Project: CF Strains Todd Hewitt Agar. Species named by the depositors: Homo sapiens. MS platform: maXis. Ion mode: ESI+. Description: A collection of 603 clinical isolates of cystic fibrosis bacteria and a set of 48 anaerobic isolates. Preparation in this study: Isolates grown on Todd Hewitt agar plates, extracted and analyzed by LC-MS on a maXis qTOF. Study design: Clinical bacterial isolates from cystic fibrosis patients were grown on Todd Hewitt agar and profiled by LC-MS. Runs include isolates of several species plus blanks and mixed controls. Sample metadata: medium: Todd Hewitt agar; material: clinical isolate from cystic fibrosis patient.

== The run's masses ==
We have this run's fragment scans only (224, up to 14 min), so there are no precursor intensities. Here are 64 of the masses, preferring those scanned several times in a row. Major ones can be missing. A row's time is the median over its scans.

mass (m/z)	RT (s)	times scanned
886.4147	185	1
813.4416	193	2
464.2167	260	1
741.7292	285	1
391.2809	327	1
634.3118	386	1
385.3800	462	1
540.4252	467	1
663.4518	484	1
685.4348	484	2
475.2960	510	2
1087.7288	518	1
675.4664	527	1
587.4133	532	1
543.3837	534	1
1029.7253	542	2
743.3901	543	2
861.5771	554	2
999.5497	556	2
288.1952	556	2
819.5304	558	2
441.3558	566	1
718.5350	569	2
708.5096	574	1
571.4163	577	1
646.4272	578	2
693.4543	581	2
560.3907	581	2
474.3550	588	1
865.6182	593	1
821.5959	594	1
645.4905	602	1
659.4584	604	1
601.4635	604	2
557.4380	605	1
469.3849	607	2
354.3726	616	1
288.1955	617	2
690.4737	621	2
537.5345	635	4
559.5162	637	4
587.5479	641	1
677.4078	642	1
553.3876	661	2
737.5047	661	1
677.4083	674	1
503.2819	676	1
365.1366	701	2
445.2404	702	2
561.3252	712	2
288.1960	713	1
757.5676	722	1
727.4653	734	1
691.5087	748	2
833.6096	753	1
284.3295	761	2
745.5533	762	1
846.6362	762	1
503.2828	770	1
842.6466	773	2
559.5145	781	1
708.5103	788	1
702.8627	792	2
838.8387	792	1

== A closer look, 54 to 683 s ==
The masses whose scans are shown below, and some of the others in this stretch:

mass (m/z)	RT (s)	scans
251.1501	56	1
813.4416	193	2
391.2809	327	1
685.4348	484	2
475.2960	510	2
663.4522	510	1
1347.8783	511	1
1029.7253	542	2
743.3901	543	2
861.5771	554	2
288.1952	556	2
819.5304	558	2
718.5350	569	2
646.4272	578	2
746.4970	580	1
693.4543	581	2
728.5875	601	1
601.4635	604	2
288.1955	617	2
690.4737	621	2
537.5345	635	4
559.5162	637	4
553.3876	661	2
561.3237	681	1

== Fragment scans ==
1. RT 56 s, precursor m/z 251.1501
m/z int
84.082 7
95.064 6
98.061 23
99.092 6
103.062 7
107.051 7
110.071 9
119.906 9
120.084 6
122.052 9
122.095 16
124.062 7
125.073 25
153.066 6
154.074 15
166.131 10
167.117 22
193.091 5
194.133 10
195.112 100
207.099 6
Best ion formula, uncertain: C12H19N4O2+. Confidence 0.51.
Annotated peaks: 84.082 C5H10N+; 98.061 C5H8NO+; 99.092 C5H11N2+; 110.071 C5H8N3+; 122.095 C8H12N+; 153.066 C7H9N2O2+ (C5H10N2 lost); 167.117 C9H15N2O+ (C3H4N2O lost); 195.112 C10H15N2O2+ (C2H4N2 lost)

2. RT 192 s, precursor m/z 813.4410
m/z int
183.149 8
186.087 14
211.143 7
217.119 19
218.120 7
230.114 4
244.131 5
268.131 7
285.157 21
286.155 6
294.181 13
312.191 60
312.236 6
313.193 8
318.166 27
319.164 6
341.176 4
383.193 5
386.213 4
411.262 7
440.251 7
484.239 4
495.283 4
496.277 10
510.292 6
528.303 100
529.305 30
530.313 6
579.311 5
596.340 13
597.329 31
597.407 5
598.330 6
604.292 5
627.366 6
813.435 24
C36H61N8O13+; most likely C36H60N8O13 as [M+H]+. No structure assigned. Confidence 0.77.
Annotated peaks: 183.149 C10H19N2O+; 186.087 C7H12N3O3+; 211.143 C11H19N2O2+; 294.181 C15H24N3O3+; 813.435 precursor

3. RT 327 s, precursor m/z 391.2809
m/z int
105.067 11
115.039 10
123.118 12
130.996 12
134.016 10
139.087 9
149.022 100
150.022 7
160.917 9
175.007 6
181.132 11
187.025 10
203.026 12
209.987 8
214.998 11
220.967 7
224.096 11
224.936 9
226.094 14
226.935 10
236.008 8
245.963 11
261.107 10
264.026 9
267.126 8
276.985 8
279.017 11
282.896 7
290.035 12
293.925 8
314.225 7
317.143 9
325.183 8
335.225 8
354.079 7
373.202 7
By mass alone: 139.087 C7H11N2O+, 115.039 C5H7O3+.

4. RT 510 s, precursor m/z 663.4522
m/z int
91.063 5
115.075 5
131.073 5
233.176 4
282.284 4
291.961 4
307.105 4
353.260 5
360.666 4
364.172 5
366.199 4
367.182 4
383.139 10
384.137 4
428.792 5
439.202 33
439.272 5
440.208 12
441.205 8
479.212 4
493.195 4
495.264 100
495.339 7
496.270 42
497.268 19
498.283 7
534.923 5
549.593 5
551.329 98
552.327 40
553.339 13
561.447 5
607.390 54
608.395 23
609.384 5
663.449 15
Level 3: C42H63O4P | [M+H]+ | Tris(2,4-di-tert-butylphenyl)phosphate or isomer | CC(C)(C)c1ccc(OP(=O)(Oc2ccc(C(C)(C)C)cc2C(C)(C)C)Oc2ccc(C(C)(C)C)cc2C(C)(C)C)c(C(C)(C)C)c1.
Annotated peaks: 383.139 C22H24O4P+; 439.202 C26H32O4P+; 495.264 C30H40O4P+; 551.329 C34H48O4P+; 553.339 C34H50O4P+; 607.390 C38H56O4P+ (C4H8 lost); 663.449 precursor

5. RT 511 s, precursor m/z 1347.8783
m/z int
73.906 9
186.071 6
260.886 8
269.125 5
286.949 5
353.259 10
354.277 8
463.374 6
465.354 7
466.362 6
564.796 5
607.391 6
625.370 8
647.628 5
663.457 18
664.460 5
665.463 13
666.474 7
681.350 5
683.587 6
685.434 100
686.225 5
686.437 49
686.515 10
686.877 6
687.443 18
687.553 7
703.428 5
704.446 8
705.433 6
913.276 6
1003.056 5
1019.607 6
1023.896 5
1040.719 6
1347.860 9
Comes out with scan 4, and together they fit one molecule, C42H63O4P, as [M+H]+ there and [2M+Na]+ here. So this ion is probably C84H126NaO8P2+.

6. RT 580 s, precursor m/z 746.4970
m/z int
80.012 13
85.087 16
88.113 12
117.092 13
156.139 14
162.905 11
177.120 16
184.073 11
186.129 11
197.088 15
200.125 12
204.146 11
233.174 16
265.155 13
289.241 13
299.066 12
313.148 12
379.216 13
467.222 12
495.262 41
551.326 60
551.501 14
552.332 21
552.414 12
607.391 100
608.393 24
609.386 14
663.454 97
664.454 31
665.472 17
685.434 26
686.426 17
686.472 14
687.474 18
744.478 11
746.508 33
Precursor loses C2H4O2 to 686.472. By mass alone: 117.092 C6H13O2+.

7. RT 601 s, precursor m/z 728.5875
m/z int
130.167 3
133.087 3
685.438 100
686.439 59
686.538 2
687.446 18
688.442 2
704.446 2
Best ion formula, uncertain: C38H82NO11+. Some main peaks are unassigned, so the spectrum may be mixed.

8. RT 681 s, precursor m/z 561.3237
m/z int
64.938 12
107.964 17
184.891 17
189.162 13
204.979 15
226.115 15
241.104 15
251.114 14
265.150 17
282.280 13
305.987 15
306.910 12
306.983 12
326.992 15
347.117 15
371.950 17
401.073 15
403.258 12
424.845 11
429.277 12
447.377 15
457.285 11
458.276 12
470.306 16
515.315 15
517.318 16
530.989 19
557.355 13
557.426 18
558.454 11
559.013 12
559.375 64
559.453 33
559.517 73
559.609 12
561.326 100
Precursor loses CH2O2 to 515.315, C5H8O4 to 429.277.

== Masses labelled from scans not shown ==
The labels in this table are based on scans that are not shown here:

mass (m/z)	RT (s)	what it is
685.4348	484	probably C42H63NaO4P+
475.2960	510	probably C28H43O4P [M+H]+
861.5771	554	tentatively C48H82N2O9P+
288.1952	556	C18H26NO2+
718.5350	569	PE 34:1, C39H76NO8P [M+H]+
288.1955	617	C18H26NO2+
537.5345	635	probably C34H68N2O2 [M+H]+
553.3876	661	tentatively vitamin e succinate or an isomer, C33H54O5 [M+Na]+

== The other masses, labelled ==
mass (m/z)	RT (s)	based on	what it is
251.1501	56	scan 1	tentatively C12H19N4O2+
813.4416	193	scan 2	probably C36H60N8O13 [M+H]+
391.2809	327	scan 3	unknown
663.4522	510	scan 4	tentatively Tris(2,4-di-tert-butylphenyl)phosphate or an isomer, C42H63O4P [M+H]+, usually a lab contaminant
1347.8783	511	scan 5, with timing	probably [2M+Na]+ of the molecule that gives 663.4522 (tentatively Tris(2,4-di-tert-butylphenyl)phosphate or an isomer), usually a lab contaminant
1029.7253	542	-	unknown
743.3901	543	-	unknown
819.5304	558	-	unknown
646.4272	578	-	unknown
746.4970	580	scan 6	unknown
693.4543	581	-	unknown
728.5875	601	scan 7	tentatively C38H82NO11+ (the spectrum may be mixed)
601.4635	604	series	likely an ethoxylated polymer, in a series 44.026 Da apart in neutral mass
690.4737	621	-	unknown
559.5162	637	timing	probably [M+Na]+ of the molecule that gives 537.5345 (C34H68N2O2)
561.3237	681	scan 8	unknown

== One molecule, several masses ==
- At 510 s, 2 masses probably come from one molecule, tentatively Tris(2,4-di-tert-butylphenyl)phosphate or an isomer (C42H63O4P), usually a lab contaminant: 663.4522 [M+H]+ and 1347.8783 [2M+Na]+.
- At 635 s, 2 masses probably come from one molecule, C34H68N2O2: 537.5345 [M+H]+ and 559.5162 [M+Na]+.